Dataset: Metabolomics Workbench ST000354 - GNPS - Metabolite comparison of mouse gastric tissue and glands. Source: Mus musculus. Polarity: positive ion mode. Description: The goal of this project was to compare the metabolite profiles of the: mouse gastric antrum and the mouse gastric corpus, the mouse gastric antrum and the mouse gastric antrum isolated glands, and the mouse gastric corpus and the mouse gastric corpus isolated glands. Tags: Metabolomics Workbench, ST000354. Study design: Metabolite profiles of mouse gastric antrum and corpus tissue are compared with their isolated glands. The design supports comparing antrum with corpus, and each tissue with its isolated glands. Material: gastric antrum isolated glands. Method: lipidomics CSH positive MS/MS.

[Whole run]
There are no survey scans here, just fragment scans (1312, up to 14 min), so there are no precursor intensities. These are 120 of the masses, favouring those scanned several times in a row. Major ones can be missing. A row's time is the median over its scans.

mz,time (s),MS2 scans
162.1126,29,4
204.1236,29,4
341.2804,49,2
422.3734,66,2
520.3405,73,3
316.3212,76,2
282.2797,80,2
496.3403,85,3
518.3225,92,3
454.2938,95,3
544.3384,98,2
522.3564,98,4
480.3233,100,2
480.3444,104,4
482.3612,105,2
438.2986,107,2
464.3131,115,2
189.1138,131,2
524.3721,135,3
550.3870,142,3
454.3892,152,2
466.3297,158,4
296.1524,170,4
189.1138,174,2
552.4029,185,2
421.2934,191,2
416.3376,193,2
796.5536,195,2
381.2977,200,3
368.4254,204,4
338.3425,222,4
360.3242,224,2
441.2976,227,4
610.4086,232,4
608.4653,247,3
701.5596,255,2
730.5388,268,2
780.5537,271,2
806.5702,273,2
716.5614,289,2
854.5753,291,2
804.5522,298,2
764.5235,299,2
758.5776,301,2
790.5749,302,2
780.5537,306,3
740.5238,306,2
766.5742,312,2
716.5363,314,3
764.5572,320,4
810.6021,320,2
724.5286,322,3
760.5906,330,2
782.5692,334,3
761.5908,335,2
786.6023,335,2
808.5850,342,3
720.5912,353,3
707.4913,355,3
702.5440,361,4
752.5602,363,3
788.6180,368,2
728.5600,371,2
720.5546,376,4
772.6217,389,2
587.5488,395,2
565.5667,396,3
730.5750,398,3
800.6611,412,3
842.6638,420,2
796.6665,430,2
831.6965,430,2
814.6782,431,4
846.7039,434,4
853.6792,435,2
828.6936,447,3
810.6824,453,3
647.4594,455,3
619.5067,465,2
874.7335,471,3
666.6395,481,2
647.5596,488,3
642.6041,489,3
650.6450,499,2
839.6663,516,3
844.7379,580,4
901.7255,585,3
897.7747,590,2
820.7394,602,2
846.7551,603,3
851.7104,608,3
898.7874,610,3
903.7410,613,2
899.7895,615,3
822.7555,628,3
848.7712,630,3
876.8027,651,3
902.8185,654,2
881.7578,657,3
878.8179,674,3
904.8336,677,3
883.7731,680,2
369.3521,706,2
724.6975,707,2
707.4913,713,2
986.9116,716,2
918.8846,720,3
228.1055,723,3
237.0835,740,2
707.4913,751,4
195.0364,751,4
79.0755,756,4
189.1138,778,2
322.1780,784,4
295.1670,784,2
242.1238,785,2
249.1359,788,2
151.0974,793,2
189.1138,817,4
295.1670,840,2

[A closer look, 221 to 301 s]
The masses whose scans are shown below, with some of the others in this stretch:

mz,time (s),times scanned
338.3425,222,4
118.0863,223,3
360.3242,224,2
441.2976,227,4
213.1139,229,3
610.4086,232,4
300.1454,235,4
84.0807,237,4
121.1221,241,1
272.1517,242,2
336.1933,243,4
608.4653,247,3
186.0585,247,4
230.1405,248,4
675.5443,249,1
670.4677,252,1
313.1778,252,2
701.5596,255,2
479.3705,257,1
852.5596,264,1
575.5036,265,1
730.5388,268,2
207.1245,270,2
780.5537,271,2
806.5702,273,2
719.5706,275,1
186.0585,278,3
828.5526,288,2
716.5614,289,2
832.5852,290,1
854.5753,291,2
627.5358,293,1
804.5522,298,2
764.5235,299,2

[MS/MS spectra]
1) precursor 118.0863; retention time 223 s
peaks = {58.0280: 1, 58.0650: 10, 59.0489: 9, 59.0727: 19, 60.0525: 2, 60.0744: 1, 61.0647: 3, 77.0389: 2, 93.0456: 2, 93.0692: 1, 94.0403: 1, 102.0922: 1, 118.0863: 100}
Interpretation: Ion formula C5H12NO2+; adduct and structure open. Confidence 1.00.
Annotated peaks: 58.0650 C3H8N+ loss of C2H4O2 | 59.0489 C3H7O+ loss of C2H5NO | 61.0647 C3H9O+ loss of C2H3NO | 118.0863 precursor
Possible structures for C5H12NO2 [M]+ (probability): methoxycarbonyl(trimethyl)azanium, COC(=O)[N+](C)(C)C (0.25) | C[N+](C)(C)COC=O (in silico) (0.04) | not listed (0.71)

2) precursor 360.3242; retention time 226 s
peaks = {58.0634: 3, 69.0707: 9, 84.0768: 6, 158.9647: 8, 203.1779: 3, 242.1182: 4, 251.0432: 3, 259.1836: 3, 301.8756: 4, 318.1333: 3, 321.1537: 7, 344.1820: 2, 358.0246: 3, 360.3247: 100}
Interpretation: Ion formula C22H43NNaO+; adduct and structure open. Another ion of the same compound would help confirm this.

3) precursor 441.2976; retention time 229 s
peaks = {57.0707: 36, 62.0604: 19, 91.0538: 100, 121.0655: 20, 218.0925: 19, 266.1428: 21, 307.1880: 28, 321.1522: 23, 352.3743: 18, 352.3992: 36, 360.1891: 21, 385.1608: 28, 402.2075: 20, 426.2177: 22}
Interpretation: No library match. No formula scored well. Fragments with one fitting formula: 91.0538 C7H7+, 62.0604 C2H8NO+.

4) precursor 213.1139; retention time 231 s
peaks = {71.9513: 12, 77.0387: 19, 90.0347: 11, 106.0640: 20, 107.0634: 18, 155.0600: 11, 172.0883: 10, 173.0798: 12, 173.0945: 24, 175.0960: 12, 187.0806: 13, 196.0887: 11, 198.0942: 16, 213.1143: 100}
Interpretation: Best ion formula, uncertain: C12H13N4+.

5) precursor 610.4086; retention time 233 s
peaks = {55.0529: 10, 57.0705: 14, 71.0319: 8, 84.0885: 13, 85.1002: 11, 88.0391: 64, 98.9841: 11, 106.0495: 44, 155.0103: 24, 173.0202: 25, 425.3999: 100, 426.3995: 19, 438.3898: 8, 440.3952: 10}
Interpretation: A weak lead: LPS 24:0, C30H60NO9P, [M+H]+. Confidence 0.63.
Annotated peaks: 57.0705 C4H9+ | 85.1002 C6H13+ | 88.0391 C3H6NO2+ | 98.9841 H4O4P+ | 106.0495 C3H8NO3+ | 155.0103 C3H8O5P+ | 173.0202 C3H10O6P+ | 425.3999 C27H53O3+ loss of C3H8NO6P

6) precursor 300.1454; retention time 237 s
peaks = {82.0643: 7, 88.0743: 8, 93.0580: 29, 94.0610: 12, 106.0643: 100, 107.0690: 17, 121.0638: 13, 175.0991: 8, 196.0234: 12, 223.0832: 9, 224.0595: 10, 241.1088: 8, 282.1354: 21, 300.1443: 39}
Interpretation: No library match. No formula scored well.

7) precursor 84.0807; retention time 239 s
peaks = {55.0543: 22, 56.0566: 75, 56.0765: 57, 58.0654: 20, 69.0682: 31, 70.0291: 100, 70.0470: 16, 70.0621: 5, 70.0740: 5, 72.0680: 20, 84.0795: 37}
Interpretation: Ion formula C5H10N+; adduct and structure open. This scan alone may not settle the call. Much of the strong signal is not assigned to this ion.

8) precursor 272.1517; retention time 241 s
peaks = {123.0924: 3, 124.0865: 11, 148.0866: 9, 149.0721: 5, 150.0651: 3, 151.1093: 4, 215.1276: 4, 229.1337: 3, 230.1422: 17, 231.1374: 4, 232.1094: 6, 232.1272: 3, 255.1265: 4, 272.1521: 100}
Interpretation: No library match. No formula scored well. Fragments with one fitting formula: 148.0866 C8H10N3+, 124.0865 C6H10N3+.

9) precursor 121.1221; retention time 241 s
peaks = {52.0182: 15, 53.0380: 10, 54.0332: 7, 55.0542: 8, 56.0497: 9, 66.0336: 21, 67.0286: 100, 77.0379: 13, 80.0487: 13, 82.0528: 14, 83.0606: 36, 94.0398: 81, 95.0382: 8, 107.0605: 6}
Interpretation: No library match. No formula scored well.

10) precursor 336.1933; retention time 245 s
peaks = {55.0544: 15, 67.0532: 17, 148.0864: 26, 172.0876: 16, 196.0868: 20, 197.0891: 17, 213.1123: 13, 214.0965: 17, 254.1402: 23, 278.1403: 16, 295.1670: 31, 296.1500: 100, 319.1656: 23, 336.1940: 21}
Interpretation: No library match. No formula scored well. Losses from the precursor: NH3 to 319.1656. Fragments with one fitting formula: 148.0864 C8H10N3+, 55.0544 C4H7+.

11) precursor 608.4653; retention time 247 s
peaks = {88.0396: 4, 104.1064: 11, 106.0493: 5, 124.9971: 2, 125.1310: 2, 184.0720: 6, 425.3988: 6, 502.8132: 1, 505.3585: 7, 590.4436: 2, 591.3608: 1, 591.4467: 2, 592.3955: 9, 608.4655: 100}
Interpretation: lysophosphatidylcholine; LPC 24:0; C32H66NO7P; [M+H]+. The spectrum gives chain length, not branching or attachment site.
Annotated peaks: 88.0396 C3H6NO2+ | 104.1064 C5H14NO+ | 106.0493 C3H8NO3+ | 425.3988 C27H53O3+ loss of C5H14NO4P | 608.4655 precursor

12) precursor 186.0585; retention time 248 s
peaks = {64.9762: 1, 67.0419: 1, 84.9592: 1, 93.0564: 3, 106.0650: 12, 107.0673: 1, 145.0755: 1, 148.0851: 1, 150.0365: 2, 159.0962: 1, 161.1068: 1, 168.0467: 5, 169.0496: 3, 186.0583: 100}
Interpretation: Ion C8H12NO2S+, likely [M+H]+ of C8H11NO2S; structure open. Confidence 0.93. Class: Pyridines and derivatives. This scan alone may not settle the call.
Annotated peaks: 93.0564 C6H7N+• | 106.0650 C7H8N+ loss of CH4O2S | 150.0365 C8H8NS+ loss of 2 H2O | 168.0467 C8H10NOS+ loss of H2O | 186.0583 precursor

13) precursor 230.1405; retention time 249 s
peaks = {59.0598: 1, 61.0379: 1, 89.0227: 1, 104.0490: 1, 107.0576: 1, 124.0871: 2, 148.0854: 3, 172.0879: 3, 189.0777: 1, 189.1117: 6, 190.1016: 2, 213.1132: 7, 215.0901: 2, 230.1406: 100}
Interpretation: Ion formula C12H16N5+; adduct and structure open. This scan alone may not settle the call.

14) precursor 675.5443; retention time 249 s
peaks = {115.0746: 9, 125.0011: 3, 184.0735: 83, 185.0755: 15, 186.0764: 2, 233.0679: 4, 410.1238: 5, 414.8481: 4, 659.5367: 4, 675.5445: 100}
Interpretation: SM 32:1;O2, C37H75N2O6P, [M+H]+; sphingomyelin by its class-specific fragments.
Annotated peaks: 115.0746 C6H11O2+ | 184.0735 C5H15NO4P+ | 233.0679 C8H14N2O4P+ | 675.5445 precursor

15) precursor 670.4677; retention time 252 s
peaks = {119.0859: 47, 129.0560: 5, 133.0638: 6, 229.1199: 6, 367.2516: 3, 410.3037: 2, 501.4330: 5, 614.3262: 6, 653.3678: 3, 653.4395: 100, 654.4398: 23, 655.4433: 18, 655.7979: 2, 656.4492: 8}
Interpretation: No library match. No formula scored well. Losses from the precursor: NH3 to 653.4395. Fragments with one fitting formula: 119.0859 C9H11+.

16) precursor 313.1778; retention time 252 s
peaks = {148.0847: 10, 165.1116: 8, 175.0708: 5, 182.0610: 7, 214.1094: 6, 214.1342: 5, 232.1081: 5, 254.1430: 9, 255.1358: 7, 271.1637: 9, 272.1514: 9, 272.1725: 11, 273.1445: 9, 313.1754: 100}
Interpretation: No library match. No formula scored well.

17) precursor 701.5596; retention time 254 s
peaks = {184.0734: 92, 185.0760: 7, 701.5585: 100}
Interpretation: Level 3: SM 34:2;O2 | C39H77N2O6P | [M+H]+. Only the total of carbons and double bonds is known.
Annotated peaks: 184.0734 C5H15NO4P+ | 701.5585 precursor

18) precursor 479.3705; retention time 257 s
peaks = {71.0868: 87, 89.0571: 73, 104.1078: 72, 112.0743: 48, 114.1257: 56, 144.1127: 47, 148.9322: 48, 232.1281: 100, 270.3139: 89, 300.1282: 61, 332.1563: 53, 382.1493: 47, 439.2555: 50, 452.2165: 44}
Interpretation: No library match. No formula scored well. Fragments with one fitting formula: 144.1127 C6H14N3O+.

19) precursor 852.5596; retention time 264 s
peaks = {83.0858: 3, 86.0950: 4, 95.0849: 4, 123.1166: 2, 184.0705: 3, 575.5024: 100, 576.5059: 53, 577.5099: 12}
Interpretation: Level 3: PI 34:2 | C43H79O13P | [M+NH4]+. Sum composition; the individual chains are not resolved.
Annotated peaks: 575.5024 C37H67O4+

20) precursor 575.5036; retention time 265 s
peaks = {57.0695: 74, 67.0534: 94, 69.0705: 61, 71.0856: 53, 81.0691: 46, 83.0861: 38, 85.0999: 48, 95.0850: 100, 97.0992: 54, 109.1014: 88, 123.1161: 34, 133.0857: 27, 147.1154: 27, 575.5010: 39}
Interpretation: Ion C37H67O4+, likely [M+H-H2O]+ of C37H68O5; structure open. Confidence 0.89.
Annotated peaks: 57.0695 C4H9+ | 67.0534 C5H7+ | 69.0705 C5H9+ | 71.0856 C5H11+ | 81.0691 C6H9+ | 83.0861 C6H11+ | 95.0850 C7H11+ | 109.1014 C8H13+ | 123.1161 C9H15+ | 575.5010 precursor

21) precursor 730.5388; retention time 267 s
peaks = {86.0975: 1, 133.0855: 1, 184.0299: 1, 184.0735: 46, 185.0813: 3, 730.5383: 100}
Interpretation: Fragments are those of a phosphatidylcholine. Mass fits PC 32:2, C40H76NO8P, as [M+H]+.
Annotated peaks: 184.0735 C5H15NO4P+ | 185.0813 C9H13O4+ | 730.5383 precursor

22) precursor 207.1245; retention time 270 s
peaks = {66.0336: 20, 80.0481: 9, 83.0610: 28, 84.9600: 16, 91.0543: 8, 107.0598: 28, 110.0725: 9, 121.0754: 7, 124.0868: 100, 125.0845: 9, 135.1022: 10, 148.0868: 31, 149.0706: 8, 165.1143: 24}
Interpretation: Best ion formula, uncertain: C10H15N4O+. Confidence 0.67.
Annotated peaks: 66.0336 C4H4N+ loss of C6H11N3O | 83.0610 C4H7N2+ loss of C6H8N2O | 91.0543 C7H7+ loss of C3H8N4O | 107.0598 C6H7N2+ loss of C4H8N2O | 121.0754 C7H9N2+ loss of C3H6N2O | 124.0868 C6H10N3+ loss of C4H5NO | 148.0868 C8H10N3+ loss of C2H5NO | 149.0706 C8H9N2O+ loss of C2H6N2

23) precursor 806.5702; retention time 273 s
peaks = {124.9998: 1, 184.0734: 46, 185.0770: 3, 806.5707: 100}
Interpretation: Level 3: PC 38:6 | C46H80NO8P | [M+H]+. Sum composition; the individual chains are not resolved.
Annotated peaks: 184.0734 C5H15NO4P+ | 806.5707 precursor

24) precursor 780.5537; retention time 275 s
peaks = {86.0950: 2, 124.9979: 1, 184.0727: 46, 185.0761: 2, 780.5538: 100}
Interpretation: PC 36:5, C44H78NO8P, [M+H]+; phosphatidylcholine by its class-specific fragments.
Annotated peaks: 184.0727 C5H15NO4P+ | 780.5538 precursor

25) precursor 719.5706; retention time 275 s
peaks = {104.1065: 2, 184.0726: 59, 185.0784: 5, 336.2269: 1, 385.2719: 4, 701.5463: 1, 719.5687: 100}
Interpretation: Ion C39H80N2O7P+, likely [M+H]+ of C39H79N2O7P; structure open. Confidence 0.90.
Annotated peaks: 184.0726 C5H15NO4P+ | 719.5687 precursor

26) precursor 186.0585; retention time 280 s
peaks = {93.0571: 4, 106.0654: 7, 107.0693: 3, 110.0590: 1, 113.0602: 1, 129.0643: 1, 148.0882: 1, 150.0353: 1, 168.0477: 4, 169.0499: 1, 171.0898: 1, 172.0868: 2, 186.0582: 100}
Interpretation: Ion C8H12NO2S+, likely [M+H]+ of C8H11NO2S; structure open. Confidence 0.93. Class: Pyridines and derivatives. This scan alone may not settle the call.
Annotated peaks: 93.0571 C6H7N+• | 106.0654 C7H8N+ loss of CH4O2S | 110.0590 C6H8NO+ loss of C2H4OS | 113.0602 C6H9O2+ loss of C2H3NS | 168.0477 C8H10NOS+ loss of H2O | 186.0582 precursor

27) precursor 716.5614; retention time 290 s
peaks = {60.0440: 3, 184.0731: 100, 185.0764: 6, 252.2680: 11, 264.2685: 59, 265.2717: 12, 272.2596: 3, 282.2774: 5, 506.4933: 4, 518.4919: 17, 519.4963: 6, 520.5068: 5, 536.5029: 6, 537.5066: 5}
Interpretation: ether phosphatidylcholine; PC O-32:2; C40H78NO7P; [M+H]+.
Annotated peaks: 184.0731 C5H15NO4P+ | 252.2680 C17H34N+ | 264.2685 C18H34N+ | 518.4919 C34H64NO2+ loss of C6H15O5P | 520.5068 C34H66NO2+ loss of C6H13O5P | 536.5029 C34H66NO3+ loss of C6H13O4P

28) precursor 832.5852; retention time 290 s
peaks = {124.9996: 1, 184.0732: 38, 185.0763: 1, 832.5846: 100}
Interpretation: Ion C48H83NO8P+, likely [M+H]+ of C48H82NO8P; structure open. Confidence 0.99. Class: Glycerophospholipids.
Annotated peaks: 184.0732 C5H15NO4P+ | 832.5846 precursor

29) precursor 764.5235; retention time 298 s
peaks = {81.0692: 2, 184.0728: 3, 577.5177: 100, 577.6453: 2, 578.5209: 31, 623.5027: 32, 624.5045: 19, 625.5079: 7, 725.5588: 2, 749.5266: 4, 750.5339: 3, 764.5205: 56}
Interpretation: phosphatidylethanolamine; PE 38:6; C43H74NO8P; [M+H]+.
Annotated peaks: 577.5177 C37H69O4+ loss of C6H6NO4P | 623.5027 C41H67O4+ loss of C2H8NO4P | 764.5205 precursor

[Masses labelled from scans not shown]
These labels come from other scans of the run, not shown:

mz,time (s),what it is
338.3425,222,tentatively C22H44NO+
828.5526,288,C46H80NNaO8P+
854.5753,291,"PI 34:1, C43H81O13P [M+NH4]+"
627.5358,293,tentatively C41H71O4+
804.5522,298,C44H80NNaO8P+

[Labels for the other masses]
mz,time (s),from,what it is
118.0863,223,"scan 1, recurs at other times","C5H12NO2+ (perhaps background, or a peak's tail)"
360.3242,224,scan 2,probably C22H43NNaO+
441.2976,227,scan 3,unknown
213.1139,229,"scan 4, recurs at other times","tentatively C12H13N4+ (perhaps background, or a peak's tail)"
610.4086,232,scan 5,"tentatively LPS 24:0, C30H60NO9P [M+H]+"
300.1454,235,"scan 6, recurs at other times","unknown (perhaps background, or a peak's tail)"
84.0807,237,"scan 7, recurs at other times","probably C5H10N+ (the spectrum may be mixed) (perhaps background, or a peak's tail)"
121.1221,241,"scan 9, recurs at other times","unknown (perhaps background, or a peak's tail)"
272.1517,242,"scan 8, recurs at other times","unknown (perhaps background, or a peak's tail)"
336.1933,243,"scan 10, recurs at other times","unknown (perhaps background, or a peak's tail)"
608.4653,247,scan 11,"LPC 24:0, C32H66NO7P [M+H]+"
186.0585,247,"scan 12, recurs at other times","probably C8H11NO2S [M+H]+ (perhaps background, or a peak's tail)"
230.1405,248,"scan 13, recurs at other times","probably C12H16N5+ (perhaps background, or a peak's tail)"
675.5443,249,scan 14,"SM 32:1;O2, C37H75N2O6P [M+H]+"
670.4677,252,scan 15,unknown
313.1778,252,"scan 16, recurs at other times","unknown (perhaps background, or a peak's tail)"
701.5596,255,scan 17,"SM 34:2;O2, C39H77N2O6P [M+H]+"
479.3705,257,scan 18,unknown
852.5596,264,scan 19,"PI 34:2, C43H79O13P [M+NH4]+"
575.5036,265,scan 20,probably C37H68O5 [M+H-H2O]+
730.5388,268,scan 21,"PC 32:2, C40H76NO8P [M+H]+"
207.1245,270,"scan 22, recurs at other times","tentatively C10H15N4O+ (perhaps background, or a peak's tail)"
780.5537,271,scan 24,"PC 36:5, C44H78NO8P [M+H]+"
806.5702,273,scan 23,"PC 38:6, C46H80NO8P [M+H]+"
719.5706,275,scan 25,probably C39H79N2O7P [M+H]+
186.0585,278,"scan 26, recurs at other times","probably C8H11NO2S [M+H]+ (perhaps background, or a peak's tail)"
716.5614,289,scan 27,"PC O-32:2, C40H78NO7P [M+H]+"
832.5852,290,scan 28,probably C48H82NO8P [M+H]+
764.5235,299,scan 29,"PE 38:6, C43H74NO8P [M+H]+"